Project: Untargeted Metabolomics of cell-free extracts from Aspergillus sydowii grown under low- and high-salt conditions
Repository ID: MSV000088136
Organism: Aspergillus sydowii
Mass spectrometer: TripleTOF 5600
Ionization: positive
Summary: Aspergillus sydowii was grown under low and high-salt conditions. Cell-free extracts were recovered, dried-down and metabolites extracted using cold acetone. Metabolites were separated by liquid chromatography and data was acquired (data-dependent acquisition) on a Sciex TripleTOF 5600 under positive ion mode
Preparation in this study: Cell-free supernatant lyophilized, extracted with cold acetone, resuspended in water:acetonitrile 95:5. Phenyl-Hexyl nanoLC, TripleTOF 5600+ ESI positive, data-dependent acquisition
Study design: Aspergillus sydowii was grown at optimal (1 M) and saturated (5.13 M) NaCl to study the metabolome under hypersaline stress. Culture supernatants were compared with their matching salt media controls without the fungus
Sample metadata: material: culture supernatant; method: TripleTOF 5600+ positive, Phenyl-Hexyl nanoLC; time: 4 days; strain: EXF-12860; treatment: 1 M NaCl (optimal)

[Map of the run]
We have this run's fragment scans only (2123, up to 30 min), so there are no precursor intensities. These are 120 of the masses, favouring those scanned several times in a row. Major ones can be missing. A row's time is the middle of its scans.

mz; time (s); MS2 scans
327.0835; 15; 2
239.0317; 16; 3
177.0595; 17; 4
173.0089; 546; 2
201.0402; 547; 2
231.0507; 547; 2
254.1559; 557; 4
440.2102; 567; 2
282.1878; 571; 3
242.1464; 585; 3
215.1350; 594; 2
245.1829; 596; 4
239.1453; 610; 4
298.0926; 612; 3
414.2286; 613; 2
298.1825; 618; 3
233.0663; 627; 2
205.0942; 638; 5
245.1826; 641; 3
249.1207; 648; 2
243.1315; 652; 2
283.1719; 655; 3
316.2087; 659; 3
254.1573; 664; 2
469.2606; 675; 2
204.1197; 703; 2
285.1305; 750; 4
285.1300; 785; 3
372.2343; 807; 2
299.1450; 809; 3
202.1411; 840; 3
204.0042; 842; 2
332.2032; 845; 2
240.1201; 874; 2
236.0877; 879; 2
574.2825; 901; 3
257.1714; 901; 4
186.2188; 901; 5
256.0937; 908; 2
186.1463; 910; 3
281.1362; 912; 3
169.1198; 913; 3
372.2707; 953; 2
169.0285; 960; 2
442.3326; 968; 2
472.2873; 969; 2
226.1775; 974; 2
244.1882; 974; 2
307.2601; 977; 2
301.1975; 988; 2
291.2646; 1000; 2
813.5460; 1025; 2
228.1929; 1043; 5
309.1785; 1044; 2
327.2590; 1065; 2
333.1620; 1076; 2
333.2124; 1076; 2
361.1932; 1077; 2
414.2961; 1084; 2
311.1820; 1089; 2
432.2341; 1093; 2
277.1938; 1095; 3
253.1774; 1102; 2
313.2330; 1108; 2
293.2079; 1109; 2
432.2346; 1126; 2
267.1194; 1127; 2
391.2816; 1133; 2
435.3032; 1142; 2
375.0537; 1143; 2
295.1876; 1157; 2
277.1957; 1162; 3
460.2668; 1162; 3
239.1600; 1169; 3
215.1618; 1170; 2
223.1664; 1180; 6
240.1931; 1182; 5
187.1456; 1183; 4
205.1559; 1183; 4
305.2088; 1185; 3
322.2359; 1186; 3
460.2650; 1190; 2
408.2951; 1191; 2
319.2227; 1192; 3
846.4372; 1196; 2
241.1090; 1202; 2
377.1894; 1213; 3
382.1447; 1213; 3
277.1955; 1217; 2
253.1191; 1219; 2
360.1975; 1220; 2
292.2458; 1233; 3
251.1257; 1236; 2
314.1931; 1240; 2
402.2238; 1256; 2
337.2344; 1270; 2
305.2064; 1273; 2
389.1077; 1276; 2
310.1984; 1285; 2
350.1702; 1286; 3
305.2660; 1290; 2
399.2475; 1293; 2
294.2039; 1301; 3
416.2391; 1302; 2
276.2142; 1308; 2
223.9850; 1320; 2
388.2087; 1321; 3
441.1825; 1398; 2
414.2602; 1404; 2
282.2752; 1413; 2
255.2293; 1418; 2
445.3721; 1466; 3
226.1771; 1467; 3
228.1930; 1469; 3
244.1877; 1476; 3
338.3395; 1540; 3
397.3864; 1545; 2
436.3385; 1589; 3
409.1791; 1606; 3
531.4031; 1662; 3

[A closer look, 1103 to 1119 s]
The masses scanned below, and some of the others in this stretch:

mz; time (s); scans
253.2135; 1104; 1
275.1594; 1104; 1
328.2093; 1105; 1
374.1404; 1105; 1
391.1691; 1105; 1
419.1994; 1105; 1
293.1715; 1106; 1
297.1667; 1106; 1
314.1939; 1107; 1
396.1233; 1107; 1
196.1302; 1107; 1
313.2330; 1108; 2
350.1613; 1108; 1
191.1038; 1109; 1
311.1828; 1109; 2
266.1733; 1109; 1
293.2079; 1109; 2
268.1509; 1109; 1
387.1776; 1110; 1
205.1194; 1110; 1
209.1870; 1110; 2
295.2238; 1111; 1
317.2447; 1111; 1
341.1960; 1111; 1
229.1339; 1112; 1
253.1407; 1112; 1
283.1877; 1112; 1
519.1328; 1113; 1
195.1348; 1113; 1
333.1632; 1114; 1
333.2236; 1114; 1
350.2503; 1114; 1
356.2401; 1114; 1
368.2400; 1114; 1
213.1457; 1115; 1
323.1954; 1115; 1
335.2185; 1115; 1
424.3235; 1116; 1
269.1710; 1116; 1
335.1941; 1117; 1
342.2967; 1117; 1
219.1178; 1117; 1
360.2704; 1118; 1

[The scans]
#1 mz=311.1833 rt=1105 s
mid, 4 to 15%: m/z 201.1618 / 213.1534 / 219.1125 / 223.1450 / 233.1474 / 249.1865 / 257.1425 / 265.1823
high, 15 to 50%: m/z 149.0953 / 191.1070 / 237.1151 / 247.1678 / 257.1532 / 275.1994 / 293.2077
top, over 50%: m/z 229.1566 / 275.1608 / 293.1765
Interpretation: Tentative composition C17H27O5+.
Peak assignments:
- 149.0953: C10H13O+ loss of C7H14O4
- 191.1070: C12H15O2+ loss of C5H12O3
- 201.1618: C15H21+ loss of C2H6O5
- 229.1566: C16H21O+
- 237.1151: C13H17O4+ loss of C4H10O
- 247.1678: C16H23O2+ loss of CH2O2 + H2O
- 249.1865: C16H25O2+ loss of CH2O3
- 257.1532: C17H21O2+ loss of 3 H2O
- 265.1823: C16H25O3+ loss of CH2O2
- 293.1765: C17H25O4+ loss of H2O

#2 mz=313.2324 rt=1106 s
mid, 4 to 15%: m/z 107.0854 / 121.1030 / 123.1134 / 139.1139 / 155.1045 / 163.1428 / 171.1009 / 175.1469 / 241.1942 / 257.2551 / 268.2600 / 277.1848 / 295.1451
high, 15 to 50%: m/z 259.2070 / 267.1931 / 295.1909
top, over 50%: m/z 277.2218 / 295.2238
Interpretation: Neutral losses: H2O to 295.2238, C2H6O to 267.1931. Low-mass fragments fit 163.1428 C7H19N2O2+, 121.1030 C9H13+.

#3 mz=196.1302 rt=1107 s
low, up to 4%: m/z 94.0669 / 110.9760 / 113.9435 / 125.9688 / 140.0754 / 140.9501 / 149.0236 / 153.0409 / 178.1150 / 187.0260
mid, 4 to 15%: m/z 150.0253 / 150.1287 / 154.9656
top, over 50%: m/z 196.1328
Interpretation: Not annotated.

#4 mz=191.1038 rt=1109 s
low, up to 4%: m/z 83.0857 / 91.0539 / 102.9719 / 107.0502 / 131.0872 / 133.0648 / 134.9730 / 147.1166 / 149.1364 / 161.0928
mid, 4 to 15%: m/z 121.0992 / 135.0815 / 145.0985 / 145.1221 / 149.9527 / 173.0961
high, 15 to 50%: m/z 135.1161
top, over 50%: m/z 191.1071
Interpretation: Neutral losses: CH2O2 to 145.0985. Low-mass fragments fit 83.0857 C6H11+.

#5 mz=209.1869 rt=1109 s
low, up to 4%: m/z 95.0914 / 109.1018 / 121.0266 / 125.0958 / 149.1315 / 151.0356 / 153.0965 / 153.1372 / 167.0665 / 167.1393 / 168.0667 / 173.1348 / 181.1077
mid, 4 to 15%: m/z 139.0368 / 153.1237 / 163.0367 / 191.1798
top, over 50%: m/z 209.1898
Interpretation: Neutral losses: C3H6 to 167.1393, C4H8 to 153.1237.

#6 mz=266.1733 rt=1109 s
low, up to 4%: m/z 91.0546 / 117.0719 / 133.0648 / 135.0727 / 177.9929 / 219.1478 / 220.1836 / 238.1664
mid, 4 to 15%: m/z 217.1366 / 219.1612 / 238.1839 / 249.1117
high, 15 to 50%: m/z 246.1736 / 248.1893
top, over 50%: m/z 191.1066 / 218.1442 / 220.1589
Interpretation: Tentative composition C15H24NO3+. Much of the strong signal is not assigned to this ion.

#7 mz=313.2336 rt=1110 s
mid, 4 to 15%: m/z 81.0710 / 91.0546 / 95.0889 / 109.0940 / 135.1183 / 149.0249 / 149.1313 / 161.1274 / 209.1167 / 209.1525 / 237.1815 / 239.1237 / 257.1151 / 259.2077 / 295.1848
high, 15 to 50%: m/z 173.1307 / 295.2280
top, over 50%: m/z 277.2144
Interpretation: Tentative composition C18H33O4+. This scan alone may not settle the call.
Peak assignments:
- 81.0710: C6H9+
- 91.0546: C7H7+
- 135.1183: C10H15+ loss of C8H18O4
- 149.1313: C11H17+ loss of C7H16O4
- 209.1525: C13H21O2+ loss of C5H12O2
- 259.2077: C18H27O+ loss of 3 H2O
- 277.2144: C18H29O2+ loss of 2 H2O
- 295.2280: C18H31O3+ loss of H2O

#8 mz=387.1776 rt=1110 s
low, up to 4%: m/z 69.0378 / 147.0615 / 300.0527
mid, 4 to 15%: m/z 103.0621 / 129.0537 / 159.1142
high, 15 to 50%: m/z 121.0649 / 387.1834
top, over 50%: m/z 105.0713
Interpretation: C22H27O6+; most likely C22H26O6 as [M+H]+. No structure assigned.
Peak assignments:
- 105.0713: C8H9+
- 121.0649: C8H9O+
- 129.0537: C6H9O3+
- 387.1834: C22H27O6+ (precursor)
Ranked candidates for C22H26O6 [M+H]+:
- Cc1ccc(C2OC3COC(c4ccc(C)cc4)OC3C(C(O)CO)O2)cc1: 0.51
- Cc1ccc(C2OCC(C3OC(c4ccc(C)cc4)OC3C(O)CO)O2)cc1: 0.05
- Cc1ccc(C2OCC(C(O)C(O)C3COC(c4ccc(C)cc4)O3)O2)cc1: 0.04
- other: 0.40

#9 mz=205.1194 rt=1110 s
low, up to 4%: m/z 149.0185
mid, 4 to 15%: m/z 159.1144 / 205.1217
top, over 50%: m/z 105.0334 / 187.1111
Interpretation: Tentatively (1-hydroxycyclohexyl)-phenylmethanone, O=C(c1ccccc1)C1(O)CCCCC1 (C13H16O2, [M+H]+).
Peak assignments:
- 105.0334: C7H5O+ loss of C6H12O
- 187.1111: C13H15O+ loss of H2O
- 205.1217: C13H17O2+ (precursor)
Ranked candidates for C13H16O2 [M+H]+:
- (1-hydroxycyclohexyl)-phenylmethanone, O=C(c1ccccc1)C1(O)CCCCC1: 0.52
- (2-hydroxycyclohexyl)-phenylmethanone, O=C(c1ccccc1)C1CCCCC1O: 0.03
- other: 0.45

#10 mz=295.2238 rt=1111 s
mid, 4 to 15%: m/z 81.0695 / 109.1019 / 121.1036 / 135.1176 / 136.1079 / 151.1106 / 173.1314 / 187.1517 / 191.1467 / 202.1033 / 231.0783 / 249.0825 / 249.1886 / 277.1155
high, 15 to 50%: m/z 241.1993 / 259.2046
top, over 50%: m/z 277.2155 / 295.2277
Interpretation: Tentative composition C18H31O3+.
Peak assignments:
- 81.0695: C6H9+
- 109.1019: C8H13+ loss of C10H18O3
- 135.1176: C10H15+ loss of C8H16O3
- 151.1106: C10H15O+ loss of C8H16O2
- 259.2046: C18H27O+ loss of 2 H2O
- 277.2155: C18H29O2+ loss of H2O
- 295.2277: C18H31O3+ (precursor)

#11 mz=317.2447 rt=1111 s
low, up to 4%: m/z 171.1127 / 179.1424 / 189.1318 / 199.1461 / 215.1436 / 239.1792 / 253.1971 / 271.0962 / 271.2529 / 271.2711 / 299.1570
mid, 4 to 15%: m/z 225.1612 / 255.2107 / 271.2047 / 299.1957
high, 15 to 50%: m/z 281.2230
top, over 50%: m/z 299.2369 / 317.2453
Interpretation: C21H33O2+; most likely C21H32O2 as [M+H]+. No structure assigned.
Peak assignments:
- 179.1424: C12H19O+ loss of C9H14O
- 253.1971: C19H25+
- 255.2107: C19H27+ loss of C2H6O2
- 271.2047: C19H27O+ loss of C2H6O
- 299.2369: C21H31O+ loss of H2O
- 317.2453: C21H33O2+ (precursor)
Ranked candidates for C21H32O2 [M+H]+:
- 5beta-pregnan-3,20-dione, CC(=O)C1CCC2C3CCC4CC(=O)CCC4(C)C3CCC12C: 0.13
- pregnenolone, CC(=O)C1CCC2C3CC=C4CC(O)CCC4(C)C3CCC12C: 0.04
- other: 0.83

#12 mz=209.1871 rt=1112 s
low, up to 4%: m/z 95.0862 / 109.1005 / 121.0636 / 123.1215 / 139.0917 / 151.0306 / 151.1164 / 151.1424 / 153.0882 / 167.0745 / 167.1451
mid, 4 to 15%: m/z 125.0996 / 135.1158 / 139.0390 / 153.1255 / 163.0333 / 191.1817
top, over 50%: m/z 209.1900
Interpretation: Ion formula C14H25O+; adduct and structure open. This scan alone may not settle the call.

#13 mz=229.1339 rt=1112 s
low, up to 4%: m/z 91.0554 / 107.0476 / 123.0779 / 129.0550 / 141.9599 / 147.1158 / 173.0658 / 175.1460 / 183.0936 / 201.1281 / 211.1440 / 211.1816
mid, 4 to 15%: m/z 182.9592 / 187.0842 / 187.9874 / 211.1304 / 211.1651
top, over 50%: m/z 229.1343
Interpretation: Neutral losses: C2H6O to 183.0936.

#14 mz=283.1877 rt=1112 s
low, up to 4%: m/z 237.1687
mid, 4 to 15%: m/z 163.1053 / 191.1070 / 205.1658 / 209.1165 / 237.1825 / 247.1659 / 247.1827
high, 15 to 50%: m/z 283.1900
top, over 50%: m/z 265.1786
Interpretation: C16H27O4+; most likely C16H26O4 as [M+H]+. No structure assigned. This scan alone may not settle the call.
Peak assignments:
- 209.1165: C12H17O3+ loss of C4H10O
- 237.1825: C15H25O2+ loss of CH2O2
- 265.1786: C16H25O3+ loss of H2O
- 283.1900: C16H27O4+ (precursor)

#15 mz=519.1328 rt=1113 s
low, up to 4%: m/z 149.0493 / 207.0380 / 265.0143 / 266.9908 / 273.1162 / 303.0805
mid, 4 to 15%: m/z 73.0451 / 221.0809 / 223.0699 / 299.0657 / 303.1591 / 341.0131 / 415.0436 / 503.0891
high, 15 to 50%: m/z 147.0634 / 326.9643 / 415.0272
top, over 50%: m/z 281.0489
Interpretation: Reads as siloxane background ion.

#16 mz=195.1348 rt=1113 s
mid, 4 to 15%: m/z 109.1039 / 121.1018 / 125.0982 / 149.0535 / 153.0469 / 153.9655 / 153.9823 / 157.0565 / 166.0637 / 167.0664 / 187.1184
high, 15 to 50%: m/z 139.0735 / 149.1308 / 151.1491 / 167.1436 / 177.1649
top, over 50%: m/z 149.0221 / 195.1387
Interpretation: Neutral losses: CH2O2 to 149.1308, C4H8 to 139.0735.

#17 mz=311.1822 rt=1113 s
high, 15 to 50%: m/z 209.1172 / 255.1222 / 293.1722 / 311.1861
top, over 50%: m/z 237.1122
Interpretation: Tentative composition C17H27O5+.
Peak assignments:
- 209.1172: C12H17O3+ loss of C5H10O2
- 237.1122: C13H17O4+ loss of C4H10O
- 255.1222: C13H19O5+ loss of C4H8
- 293.1722: C17H25O4+ loss of H2O
- 311.1861: C17H27O5+ (precursor)

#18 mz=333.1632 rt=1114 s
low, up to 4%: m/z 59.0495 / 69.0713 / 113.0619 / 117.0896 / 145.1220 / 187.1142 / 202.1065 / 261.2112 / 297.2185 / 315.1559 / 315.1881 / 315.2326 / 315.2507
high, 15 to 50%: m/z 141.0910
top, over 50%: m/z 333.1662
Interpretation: Tentative composition C17H26NaO5+. This ion alone may not settle the call.
Peak assignments:
- 59.0495: C3H7O+
- 117.0896: C6H13O2+
- 141.0910: C8H13O2+ loss of C9H13NaO3
- 315.1559: C17H24NaO4+ loss of H2O
- 333.1662: C17H26NaO5+ (precursor)

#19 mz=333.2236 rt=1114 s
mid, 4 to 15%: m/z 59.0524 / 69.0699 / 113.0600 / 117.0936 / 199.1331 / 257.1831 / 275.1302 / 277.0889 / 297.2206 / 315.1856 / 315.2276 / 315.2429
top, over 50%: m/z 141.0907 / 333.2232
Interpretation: Tentative composition C17H33O6+. This ion alone may not settle the call.
Peak assignments:
- 69.0699: C5H9+
- 113.0600: C6H9O2+
- 141.0907: C8H13O2+ loss of C9H20O4
- 199.1331: C11H19O3+ loss of C6H14O3

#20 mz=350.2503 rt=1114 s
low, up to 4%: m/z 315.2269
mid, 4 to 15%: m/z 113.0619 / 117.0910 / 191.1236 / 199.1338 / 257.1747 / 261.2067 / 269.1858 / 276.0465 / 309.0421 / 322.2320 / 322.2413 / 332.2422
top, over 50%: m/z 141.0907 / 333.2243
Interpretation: C17H36NO6+; most likely C17H32O6 as [M+NH4]+. No structure assigned.
Peak assignments:
- 117.0910: C6H13O2+
- 141.0907: C8H13O2+
- 257.1747: C14H25O4+
- 261.2067: C14H29O4+ loss of C3H7NO2
- 332.2422: C17H34NO5+ loss of H2O
- 333.2243: C17H33O6+ loss of NH3

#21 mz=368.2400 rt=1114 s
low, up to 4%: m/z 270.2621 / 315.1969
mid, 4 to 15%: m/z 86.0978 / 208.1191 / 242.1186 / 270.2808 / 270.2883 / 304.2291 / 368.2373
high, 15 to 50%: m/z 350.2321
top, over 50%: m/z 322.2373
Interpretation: Ion formula C20H34NO5+; adduct and structure open. This scan alone may not settle the call.
Peak assignments:
- 86.0978: C5H12N+
- 208.1191: C8H18NO5+ loss of C12H16
- 304.2291: C19H30NO2+ loss of CH2O2 + H2O
- 322.2373: C19H32NO3+ loss of CH2O2
- 350.2321: C20H32NO4+ loss of H2O

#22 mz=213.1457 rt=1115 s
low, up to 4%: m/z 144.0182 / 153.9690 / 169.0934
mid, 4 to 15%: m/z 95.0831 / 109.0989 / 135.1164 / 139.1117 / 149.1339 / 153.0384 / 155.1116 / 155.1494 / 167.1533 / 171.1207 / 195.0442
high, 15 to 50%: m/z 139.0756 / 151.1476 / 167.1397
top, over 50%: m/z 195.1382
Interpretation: C12H21O3+; most likely C12H20O3 as [M+H]+. No structure assigned. This scan alone may not settle the call.
Peak assignments:
- 135.1164: C10H15+ loss of C2H6O3
- 139.0756: C8H11O2+ loss of C4H10O
- 139.1117: C9H15O+ loss of C3H6O2
- 149.1339: C11H17+ loss of CH2O2 + H2O
- 151.1476: C11H19+ loss of CH2O3
- 195.1382: C12H19O2+ loss of H2O

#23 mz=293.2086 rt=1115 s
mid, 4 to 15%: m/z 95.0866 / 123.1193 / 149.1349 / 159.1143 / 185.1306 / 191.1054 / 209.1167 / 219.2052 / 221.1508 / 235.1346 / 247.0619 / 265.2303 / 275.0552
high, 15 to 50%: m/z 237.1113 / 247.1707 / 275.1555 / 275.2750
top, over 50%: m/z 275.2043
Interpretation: Ion formula C18H29O3+; adduct and structure open. This scan alone may not settle the call.

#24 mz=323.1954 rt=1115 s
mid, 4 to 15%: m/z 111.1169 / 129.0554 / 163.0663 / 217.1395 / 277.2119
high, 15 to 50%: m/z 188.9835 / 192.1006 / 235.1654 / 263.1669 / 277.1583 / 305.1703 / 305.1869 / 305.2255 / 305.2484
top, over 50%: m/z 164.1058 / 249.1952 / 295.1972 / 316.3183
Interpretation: Neutral losses: H2O to 305.1869, C2H2O3 to 249.1952. Low-mass fragments fit 111.1169 C8H15+.

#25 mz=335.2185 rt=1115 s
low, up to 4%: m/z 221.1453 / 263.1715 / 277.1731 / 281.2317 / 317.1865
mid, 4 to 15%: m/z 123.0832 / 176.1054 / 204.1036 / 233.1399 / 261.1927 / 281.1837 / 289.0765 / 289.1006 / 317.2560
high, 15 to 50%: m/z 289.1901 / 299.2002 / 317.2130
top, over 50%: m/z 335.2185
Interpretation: Ion formula C20H31O4+; adduct and structure open. This scan alone may not settle the call.

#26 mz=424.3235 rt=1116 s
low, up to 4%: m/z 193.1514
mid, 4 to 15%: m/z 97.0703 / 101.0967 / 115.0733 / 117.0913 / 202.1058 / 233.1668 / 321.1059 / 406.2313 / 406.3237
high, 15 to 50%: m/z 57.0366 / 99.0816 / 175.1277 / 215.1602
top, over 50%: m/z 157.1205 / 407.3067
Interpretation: Ion formula C21H46NO7+; adduct and structure open. This scan alone may not settle the call. Much of the strong signal is not assigned to this ion.

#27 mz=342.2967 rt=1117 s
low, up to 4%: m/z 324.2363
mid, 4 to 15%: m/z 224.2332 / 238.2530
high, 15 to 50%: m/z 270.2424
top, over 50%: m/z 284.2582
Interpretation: C20H40NO3+; most likely C20H39NO3 as [M+H]+. No structure assigned.
Peak assignments:
- 238.2530: C16H32N+ loss of C4H8O3
- 270.2424: C16H32NO2+ loss of C4H8O
- 284.2582: C17H34NO2+ loss of C3H6O

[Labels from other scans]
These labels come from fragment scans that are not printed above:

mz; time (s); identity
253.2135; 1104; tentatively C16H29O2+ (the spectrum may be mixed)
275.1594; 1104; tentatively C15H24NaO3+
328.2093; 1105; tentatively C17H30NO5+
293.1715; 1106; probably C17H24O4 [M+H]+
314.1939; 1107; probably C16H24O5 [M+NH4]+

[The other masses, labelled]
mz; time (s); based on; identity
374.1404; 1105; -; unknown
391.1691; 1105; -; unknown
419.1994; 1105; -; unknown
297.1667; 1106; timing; probably [M+H]+ of the molecule that gives 314.1939 (C16H24O5)
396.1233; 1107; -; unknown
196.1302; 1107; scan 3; unknown
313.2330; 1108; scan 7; tentatively C18H33O4+
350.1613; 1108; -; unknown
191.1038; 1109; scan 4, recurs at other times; unknown (perhaps background, or a peak's tail)
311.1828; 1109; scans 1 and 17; tentatively C17H27O5+
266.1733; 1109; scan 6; tentatively C15H24NO3+ (the spectrum may be mixed)
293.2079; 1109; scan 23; probably C18H29O3+
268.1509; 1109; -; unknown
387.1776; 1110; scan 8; probably C22H26O6 [M+H]+
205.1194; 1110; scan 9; tentatively (1-hydroxycyclohexyl)-phenylmethanone, C13H16O2 [M+H]+, usually a lab contaminant
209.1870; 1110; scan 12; probably C14H25O+
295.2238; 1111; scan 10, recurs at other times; tentatively C18H31O3+ (perhaps background, or a peak's tail)
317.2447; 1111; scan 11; probably C21H32O2 [M+H]+
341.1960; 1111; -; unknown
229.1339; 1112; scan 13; unknown
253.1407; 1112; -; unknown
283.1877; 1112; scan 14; probably C16H26O4 [M+H]+
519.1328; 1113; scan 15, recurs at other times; probably a siloxane background ion (perhaps background, or a peak's tail)
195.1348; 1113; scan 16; unknown
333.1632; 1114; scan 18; tentatively C17H26NaO5+
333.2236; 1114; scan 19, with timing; probably [M+H]+ of the molecule that gives 350.2503 (C17H32O6)
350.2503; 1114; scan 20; probably C17H32O6 [M+NH4]+
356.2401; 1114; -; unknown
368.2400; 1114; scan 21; probably C20H34NO5+
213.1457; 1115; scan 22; probably C12H20O3 [M+H]+
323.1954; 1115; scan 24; unknown
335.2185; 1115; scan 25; probably C20H31O4+
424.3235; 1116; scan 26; probably C21H46NO7+ (the spectrum may be mixed)
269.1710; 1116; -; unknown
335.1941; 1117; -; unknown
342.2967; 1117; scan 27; probably C20H39NO3 [M+H]+
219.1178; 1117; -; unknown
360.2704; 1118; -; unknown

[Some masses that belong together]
- At 1107 s, 2 masses probably come from one molecule, C16H24O5: 314.1939 [M+NH4]+ and 297.1667 [M+H]+.
- At 1114 s, 2 masses probably come from one molecule, C17H32O6: 350.2503 [M+NH4]+ and 333.2236 [M+H]+.